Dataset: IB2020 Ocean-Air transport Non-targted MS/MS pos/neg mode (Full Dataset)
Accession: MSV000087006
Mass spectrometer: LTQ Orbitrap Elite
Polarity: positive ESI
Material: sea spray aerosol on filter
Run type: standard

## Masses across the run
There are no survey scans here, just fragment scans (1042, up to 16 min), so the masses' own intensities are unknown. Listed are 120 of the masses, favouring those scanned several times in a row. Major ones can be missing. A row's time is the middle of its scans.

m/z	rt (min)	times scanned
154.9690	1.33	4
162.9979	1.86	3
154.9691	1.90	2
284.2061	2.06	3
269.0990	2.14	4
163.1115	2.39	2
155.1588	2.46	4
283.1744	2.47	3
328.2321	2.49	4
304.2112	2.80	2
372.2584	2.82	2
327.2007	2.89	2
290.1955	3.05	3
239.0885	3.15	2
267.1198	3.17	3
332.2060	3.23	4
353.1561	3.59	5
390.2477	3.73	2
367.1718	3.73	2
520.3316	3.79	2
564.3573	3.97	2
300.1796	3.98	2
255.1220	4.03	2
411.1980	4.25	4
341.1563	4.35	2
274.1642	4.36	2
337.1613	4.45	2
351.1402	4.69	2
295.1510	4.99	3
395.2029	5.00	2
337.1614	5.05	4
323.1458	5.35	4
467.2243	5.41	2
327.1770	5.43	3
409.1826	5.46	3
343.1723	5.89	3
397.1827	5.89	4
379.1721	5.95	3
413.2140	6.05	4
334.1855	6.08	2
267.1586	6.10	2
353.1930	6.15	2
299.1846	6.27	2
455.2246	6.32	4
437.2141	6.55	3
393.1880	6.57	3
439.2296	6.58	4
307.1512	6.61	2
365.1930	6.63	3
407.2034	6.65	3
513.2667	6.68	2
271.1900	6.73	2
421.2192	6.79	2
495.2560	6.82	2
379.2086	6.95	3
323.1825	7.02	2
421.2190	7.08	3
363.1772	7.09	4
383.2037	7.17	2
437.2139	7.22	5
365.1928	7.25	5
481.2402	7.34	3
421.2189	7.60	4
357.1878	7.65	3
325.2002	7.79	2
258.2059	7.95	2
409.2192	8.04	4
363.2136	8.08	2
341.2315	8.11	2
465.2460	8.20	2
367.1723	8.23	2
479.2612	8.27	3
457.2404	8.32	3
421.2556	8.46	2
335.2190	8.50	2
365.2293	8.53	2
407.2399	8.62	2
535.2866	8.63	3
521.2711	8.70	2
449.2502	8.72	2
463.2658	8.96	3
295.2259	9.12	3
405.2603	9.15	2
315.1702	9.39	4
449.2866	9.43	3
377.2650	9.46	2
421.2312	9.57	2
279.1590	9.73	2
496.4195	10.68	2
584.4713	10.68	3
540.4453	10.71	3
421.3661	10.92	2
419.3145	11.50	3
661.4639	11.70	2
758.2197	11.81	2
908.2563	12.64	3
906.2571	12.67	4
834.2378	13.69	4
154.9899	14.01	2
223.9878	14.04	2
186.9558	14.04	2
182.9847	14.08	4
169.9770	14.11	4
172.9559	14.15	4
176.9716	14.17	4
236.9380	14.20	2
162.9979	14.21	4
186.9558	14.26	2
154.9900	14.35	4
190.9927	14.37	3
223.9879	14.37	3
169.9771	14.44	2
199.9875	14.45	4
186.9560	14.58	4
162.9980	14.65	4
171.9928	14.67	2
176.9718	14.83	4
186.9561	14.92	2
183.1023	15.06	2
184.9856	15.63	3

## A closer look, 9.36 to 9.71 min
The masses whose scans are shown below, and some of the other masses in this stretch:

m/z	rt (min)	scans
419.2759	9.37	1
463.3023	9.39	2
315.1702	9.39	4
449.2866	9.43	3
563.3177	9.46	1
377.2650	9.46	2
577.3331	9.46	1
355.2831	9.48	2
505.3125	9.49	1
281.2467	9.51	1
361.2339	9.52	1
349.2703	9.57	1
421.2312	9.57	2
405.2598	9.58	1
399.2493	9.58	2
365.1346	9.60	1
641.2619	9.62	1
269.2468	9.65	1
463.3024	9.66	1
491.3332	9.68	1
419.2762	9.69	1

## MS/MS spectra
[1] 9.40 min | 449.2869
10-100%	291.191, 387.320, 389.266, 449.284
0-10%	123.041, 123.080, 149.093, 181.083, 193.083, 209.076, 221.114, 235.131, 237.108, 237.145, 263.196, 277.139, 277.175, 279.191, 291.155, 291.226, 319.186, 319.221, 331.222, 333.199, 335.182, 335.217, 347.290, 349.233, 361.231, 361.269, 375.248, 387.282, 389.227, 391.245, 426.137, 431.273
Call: Tentative composition C24H42NaO6+. A better scan would help confirm this. Confidence 0.65.
Peaks: 123.041 C5H8NaO2+ | 149.093 C8H14NaO+ | 181.083 C8H14NaO3+ | 193.083 C9H14NaO3+ | 209.076 C9H14NaO4+ | 221.114 C11H18NaO3+ | 237.108 C11H18NaO4+ | 237.145 C12H22NaO3+ | 263.196 C15H28NaO2+ (C9H14O4 lost) | 277.139 C14H22NaO4+ (C10H20O2 lost) | 277.175 C15H26NaO3+ (C9H16O3 lost) | 279.191 C15H28NaO3+ (C9H14O3 lost) | 291.155 C15H24NaO4+ (C9H18O2 lost) | 291.191 C16H28NaO3+ (C8H14O3 lost) | 319.186 C17H28NaO4+ (C7H14O2 lost) | 319.221 C18H32NaO3+ (C6H10O3 lost) | 331.222 C19H32NaO3+ (C5H10O3 lost) | 335.182 C17H28NaO5+ (C7H14O lost) | 335.217 C18H32NaO4+ (C6H10O2 lost) | 347.290 C21H40NaO2+ (C3H2O4 lost) | 349.233 C19H34NaO4+ (C5H8O2 lost) | 361.231 C20H34NaO4+ (C4H8O2 lost) | 361.269 C21H38NaO3+ (C3H4O3 lost) | 375.248 C21H36NaO4+ (C3H6O2 lost) | 389.227 C21H34NaO5+ (C3H8O lost) | 389.266 C22H38NaO4+ (C2H4O2 lost) | 431.273 C24H40NaO5+ (H2O lost) | 449.284 C24H42NaO6+ (precursor)

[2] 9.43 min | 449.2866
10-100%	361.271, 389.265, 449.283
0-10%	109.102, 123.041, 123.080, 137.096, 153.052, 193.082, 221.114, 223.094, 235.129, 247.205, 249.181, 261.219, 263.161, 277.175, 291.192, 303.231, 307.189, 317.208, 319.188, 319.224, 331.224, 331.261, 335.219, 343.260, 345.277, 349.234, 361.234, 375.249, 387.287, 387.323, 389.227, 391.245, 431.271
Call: Tentative composition C24H42NaO6+. A better scan would help confirm this. Confidence 0.67.
Peaks: 109.102 C8H13+ | 123.041 C5H8NaO2+ | 137.096 C9H13O+ | 153.052 C6H10NaO3+ | 193.082 C9H14NaO3+ | 221.114 C11H18NaO3+ | 235.129 C12H20NaO3+ | 247.205 C17H27O+ | 249.181 C14H26NaO2+ | 277.175 C15H26NaO3+ (C9H16O3 lost) | 303.231 C20H31O2+ | 317.208 C18H30NaO3+ (C6H12O3 lost) | 319.188 C17H28NaO4+ (C7H14O2 lost) | 387.287 C23H40NaO3+ (CH2O3 lost) | 389.227 C21H34NaO5+ (C3H8O lost) | 389.265 C22H38NaO4+ (C2H4O2 lost) | 449.283 C24H42NaO6+ (precursor)

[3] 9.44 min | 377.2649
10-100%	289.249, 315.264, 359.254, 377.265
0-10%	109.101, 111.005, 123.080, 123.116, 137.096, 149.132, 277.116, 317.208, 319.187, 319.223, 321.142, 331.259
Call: C21H38NaO4+; most likely C21H38O4 as [M+Na]+. No structure assigned. Confidence 0.98.
Chance of each structure for C21H38O4 [M+Na]+: Rioprostil, CCCCC(C)(O)CC=CC1C(O)CC(=O)C1CCCCCCCO 0.12 | CCCCC(CC)CC(C)=CC1(CC)CC(CC)C(CC(=O)O)OO1 0.06 | something else 0.82
Peaks: 111.005 C3H4NaO3+ | 289.249 C18H34NaO+ (C3H4O3 lost) | 315.264 C20H36NaO+ (CH2O3 lost) | 331.259 C20H36NaO2+ (CH2O2 lost) | 359.254 C21H36NaO3+ (H2O lost) | 377.265 C21H38NaO4+ (precursor)

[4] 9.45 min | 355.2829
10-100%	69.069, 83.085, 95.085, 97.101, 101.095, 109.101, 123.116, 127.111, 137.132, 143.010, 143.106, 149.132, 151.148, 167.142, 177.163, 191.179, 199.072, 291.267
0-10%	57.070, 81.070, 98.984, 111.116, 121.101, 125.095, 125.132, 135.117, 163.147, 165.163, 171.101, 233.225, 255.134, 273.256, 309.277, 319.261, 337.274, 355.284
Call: Appears at about the same time as scan 3, and the two masses fit one molecule, C21H38O4, as [M+Na]+ there and [M+H]+ here. So this ion is probably C21H39O4+.
Peaks: 57.070 C4H9+ | 69.069 C5H9+ | 81.070 C6H9+ | 83.085 C6H11+ | 95.085 C7H11+ | 97.101 C7H13+ | 101.095 C6H13O+ | 109.101 C8H13+ | 111.116 C8H15+ | 121.101 C9H13+ | 123.116 C9H15+ | 125.095 C8H13O+ | 125.132 C9H17+ | 127.111 C8H15O+ | 135.117 C10H15+ | 137.132 C10H17+ | 143.106 C8H15O2+ | 149.132 C11H17+ | 151.148 C11H19+ | 163.147 C12H19+ (C9H20O4 lost) | 165.163 C12H21+ (C9H18O4 lost) | 167.142 C11H19O+ (C10H20O3 lost) | 171.101 C9H15O3+ (C12H24O lost) | 177.163 C13H21+ (C8H18O4 lost) | 191.179 C14H23+ (C7H16O4 lost) | 233.225 C17H29+ (C4H10O4 lost) | 273.256 C20H33+ | 291.267 C20H35O+ (CH2O2 + H2O lost) | 309.277 C20H37O2+ (CH2O2 lost) | 319.261 C21H35O2+ (2 H2O lost) | 337.274 C21H37O3+ (H2O lost) | 355.284 C21H39O4+ (precursor)

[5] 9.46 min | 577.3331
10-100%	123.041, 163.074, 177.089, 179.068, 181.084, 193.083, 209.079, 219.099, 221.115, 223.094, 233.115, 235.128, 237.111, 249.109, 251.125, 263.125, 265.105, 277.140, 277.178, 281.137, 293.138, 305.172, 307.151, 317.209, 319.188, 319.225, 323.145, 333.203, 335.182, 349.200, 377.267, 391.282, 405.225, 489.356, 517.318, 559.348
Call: Formula candidates: C30H50NaO9+ 0.15.

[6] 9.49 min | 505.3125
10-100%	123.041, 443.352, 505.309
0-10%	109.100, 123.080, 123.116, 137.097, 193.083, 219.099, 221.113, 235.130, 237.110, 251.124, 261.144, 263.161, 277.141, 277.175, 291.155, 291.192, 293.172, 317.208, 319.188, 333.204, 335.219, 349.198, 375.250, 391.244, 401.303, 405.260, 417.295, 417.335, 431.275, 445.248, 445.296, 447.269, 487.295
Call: Tentative composition C24H50KO8+. Another ion of the same compound would help confirm this.

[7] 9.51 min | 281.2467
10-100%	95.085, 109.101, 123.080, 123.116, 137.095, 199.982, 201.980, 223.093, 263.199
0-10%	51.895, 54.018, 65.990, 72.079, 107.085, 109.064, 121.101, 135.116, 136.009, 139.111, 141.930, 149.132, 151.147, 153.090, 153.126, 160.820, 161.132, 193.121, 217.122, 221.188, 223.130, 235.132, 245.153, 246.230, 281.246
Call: Composition C18H33O2+; not identified further. A better scan would help confirm this.

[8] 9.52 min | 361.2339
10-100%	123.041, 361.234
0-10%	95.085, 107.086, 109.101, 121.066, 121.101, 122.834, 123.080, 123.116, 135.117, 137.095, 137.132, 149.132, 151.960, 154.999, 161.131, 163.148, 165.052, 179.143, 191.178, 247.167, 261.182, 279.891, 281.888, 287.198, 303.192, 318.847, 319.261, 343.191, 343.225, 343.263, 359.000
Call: C20H34NaO4+; most likely C20H34O4 as [M+Na]+. No structure assigned. Confidence 0.94.
Peaks: 95.085 C7H11+ | 107.086 C8H11+ | 109.101 C8H13+ | 121.101 C9H13+ | 123.041 C5H8NaO2+ | 123.116 C9H15+ | 135.117 C10H15+ | 137.095 C9H13O+ | 137.132 C10H17+ | 149.132 C11H17+ | 161.131 C12H17+ | 163.148 C12H19+ (C8H15NaO4 lost) | 165.052 C7H10NaO3+ (C13H24O lost) | 179.143 C12H19O+ (C8H15NaO3 lost) | 191.178 C14H23+ (C6H11NaO4 lost) | 261.182 C15H26NaO2+ (C5H8O2 lost) | 303.192 C17H28NaO3+ (C3H6O lost) | 343.225 C20H32NaO3+ (H2O lost) | 361.234 C20H34NaO4+ (precursor)

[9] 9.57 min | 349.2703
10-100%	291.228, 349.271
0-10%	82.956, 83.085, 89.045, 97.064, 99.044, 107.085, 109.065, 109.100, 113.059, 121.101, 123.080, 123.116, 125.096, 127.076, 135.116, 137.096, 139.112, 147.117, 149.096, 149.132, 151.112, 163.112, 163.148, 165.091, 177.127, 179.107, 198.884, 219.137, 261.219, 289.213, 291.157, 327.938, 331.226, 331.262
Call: Tentative composition C20H38NaO3+. Confidence 0.82.
Peaks: 109.100 C8H13+ | 123.116 C9H15+ | 291.228 C17H32NaO2+ (C3H6O lost) | 349.271 C20H38NaO3+ (precursor)

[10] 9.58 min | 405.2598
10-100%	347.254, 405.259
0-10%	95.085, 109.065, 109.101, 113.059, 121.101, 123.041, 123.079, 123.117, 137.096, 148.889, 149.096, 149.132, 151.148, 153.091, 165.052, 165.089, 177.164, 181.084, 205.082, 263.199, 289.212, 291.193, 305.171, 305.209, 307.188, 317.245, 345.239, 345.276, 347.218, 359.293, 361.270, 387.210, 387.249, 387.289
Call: Tentative composition C22H38NaO5+. Confidence 0.60.
Peaks: 95.085 C7H11+ | 109.065 C7H9O+ | 109.101 C8H13+ | 113.059 C6H9O2+ | 121.101 C9H13+ | 123.041 C5H8NaO2+ | 123.117 C9H15+ | 137.096 C9H13O+ | 149.096 C10H13O+ | 149.132 C11H17+ | 151.148 C11H19+ | 153.091 C9H13O2+ | 165.052 C7H10NaO3+ | 165.089 C8H14NaO2+ | 177.164 C13H21+ | 205.082 C10H14NaO3+ | 289.212 C17H30NaO2+ (C5H8O3 lost) | 305.171 C16H26NaO4+ (C6H12O lost) | 345.239 C20H34NaO3+ (C2H4O2 lost) | 347.254 C20H36NaO3+ (C2H2O2 lost) | 361.270 C21H38NaO3+ (CO2 lost) | 387.249 C22H36NaO4+ (H2O lost) | 405.259 C22H38NaO5+ (precursor)

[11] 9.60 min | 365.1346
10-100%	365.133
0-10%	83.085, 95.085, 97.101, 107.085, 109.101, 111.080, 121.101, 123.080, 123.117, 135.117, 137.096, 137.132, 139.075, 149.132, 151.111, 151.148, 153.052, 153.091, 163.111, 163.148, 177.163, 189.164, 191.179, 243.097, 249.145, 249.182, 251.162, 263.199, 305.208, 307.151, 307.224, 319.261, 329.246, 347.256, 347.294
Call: Tentative composition C20H22NaO5+. Confidence 0.60.
Peaks: 83.085 C6H11+ | 95.085 C7H11+ | 97.101 C7H13+ | 107.085 C8H11+ | 109.101 C8H13+ | 111.080 C7H11O+ | 121.101 C9H13+ | 123.117 C9H15+ | 135.117 C10H15+ | 137.096 C9H13O+ | 137.132 C10H17+ | 139.075 C8H11O2+ | 149.132 C11H17+ | 151.111 C10H15O+ | 153.052 C6H10NaO3+ | 153.091 C9H13O2+ | 163.111 C11H15O+ | 163.148 C12H19+ | 243.097 C13H16NaO3+ (C7H6O2 lost) | 365.133 C20H22NaO5+ (precursor)

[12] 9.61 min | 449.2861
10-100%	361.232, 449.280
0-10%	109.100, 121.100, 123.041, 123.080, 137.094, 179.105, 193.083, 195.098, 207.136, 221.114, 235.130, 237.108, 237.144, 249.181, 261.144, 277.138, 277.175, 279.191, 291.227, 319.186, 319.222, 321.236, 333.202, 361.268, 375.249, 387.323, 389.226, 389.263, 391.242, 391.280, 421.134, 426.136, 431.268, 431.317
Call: Losses from the precursor: C2H4O2 to 389.263. Formula candidates: C24H42NaO6+ 0.09.

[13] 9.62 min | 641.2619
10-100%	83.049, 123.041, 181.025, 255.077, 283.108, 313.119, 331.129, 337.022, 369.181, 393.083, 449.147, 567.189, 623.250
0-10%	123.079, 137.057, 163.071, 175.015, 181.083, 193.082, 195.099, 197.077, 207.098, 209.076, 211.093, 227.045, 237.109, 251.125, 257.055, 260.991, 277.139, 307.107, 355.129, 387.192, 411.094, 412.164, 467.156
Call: Losses from the precursor: H2O to 623.250. Formula candidates: C38H38N2NaO6+ 0.13.

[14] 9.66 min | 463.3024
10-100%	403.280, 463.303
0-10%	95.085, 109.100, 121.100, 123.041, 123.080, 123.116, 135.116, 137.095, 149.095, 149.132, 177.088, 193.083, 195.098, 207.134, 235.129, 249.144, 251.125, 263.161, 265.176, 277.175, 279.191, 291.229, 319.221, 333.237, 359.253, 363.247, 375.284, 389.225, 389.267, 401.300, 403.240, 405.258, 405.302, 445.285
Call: Tentative composition C25H44NaO6+. Confidence 0.60.
Peaks: 95.085 C7H11+ | 109.100 C8H13+ | 121.100 C9H13+ | 123.041 C5H8NaO2+ | 123.116 C9H15+ | 135.116 C10H15+ | 137.095 C9H13O+ | 149.095 C10H13O+ | 149.132 C11H17+ | 177.088 C9H14NaO2+ | 193.083 C9H14NaO3+ | 195.098 C9H16NaO3+ | 207.134 C11H20NaO2+ | 235.129 C12H20NaO3+ | 249.144 C13H22NaO3+ | 251.125 C12H20NaO4+ | 263.161 C14H24NaO3+ | 265.176 C14H26NaO3+ (C11H18O3 lost) | 277.175 C15H26NaO3+ (C10H18O3 lost) | 279.191 C15H28NaO3+ (C10H16O3 lost) | 333.237 C19H34NaO3+ (C6H10O3 lost) | 359.253 C21H36NaO3+ (C4H8O3 lost) | 363.247 C20H36NaO4+ (C5H8O2 lost) | 375.284 C22H40NaO3+ (C3H4O3 lost) | 389.225 C21H34NaO5+ (C4H10O lost) | 401.300 C24H42NaO3+ (CH2O3 lost) | 403.280 C23H40NaO4+ (C2H4O2 lost) | 405.258 C22H38NaO5+ (C3H6O lost) | 463.303 C25H44NaO6+ (precursor)

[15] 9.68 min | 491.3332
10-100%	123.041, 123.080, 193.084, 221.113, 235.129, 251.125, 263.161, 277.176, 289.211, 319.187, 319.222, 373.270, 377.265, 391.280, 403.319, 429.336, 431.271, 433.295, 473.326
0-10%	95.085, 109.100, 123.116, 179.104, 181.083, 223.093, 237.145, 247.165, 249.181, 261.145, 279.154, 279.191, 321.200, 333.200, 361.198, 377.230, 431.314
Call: Low-mass fragments fit 123.116 C9H15+, 109.100 C8H13+, 95.085 C7H11+. Formula candidates: C27H48NaO6+ 0.16.

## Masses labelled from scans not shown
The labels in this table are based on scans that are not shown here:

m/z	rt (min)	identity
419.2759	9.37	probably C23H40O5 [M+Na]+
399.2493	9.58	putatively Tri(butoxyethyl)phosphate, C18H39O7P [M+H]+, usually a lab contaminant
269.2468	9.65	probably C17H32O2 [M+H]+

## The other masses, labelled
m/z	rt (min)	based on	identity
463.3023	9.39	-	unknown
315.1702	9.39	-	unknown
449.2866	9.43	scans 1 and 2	tentatively C24H42NaO6+
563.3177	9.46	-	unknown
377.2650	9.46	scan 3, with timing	probably [M+Na]+ of the molecule that gives 355.2831 (C21H38O4)
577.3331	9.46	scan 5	unknown
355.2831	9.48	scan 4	probably C21H38O4 [M+H]+
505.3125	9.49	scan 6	tentatively C24H50KO8+
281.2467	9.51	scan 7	probably C18H33O2+
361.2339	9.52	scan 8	probably C20H34O4 [M+Na]+
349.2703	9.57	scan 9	tentatively C20H38NaO3+
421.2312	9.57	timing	probably [M+Na]+ of the molecule that gives 399.2493 (putatively Tri(butoxyethyl)phosphate), usually a lab contaminant
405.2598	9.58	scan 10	tentatively C22H38NaO5+
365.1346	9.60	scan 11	tentatively C20H22NaO5+
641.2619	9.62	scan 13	unknown
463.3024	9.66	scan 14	tentatively C25H44NaO6+
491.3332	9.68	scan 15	unknown
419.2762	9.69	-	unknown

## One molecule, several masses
- At 9.48 min, 2 masses probably come from one molecule, C21H38O4: 355.2831 [M+H]+ and 377.2650 [M+Na]+.
- At 9.58 min, 2 masses probably come from one molecule, putatively Tri(butoxyethyl)phosphate (C18H39O7P), usually a lab contaminant: 399.2493 [M+H]+ and 421.2312 [M+Na]+.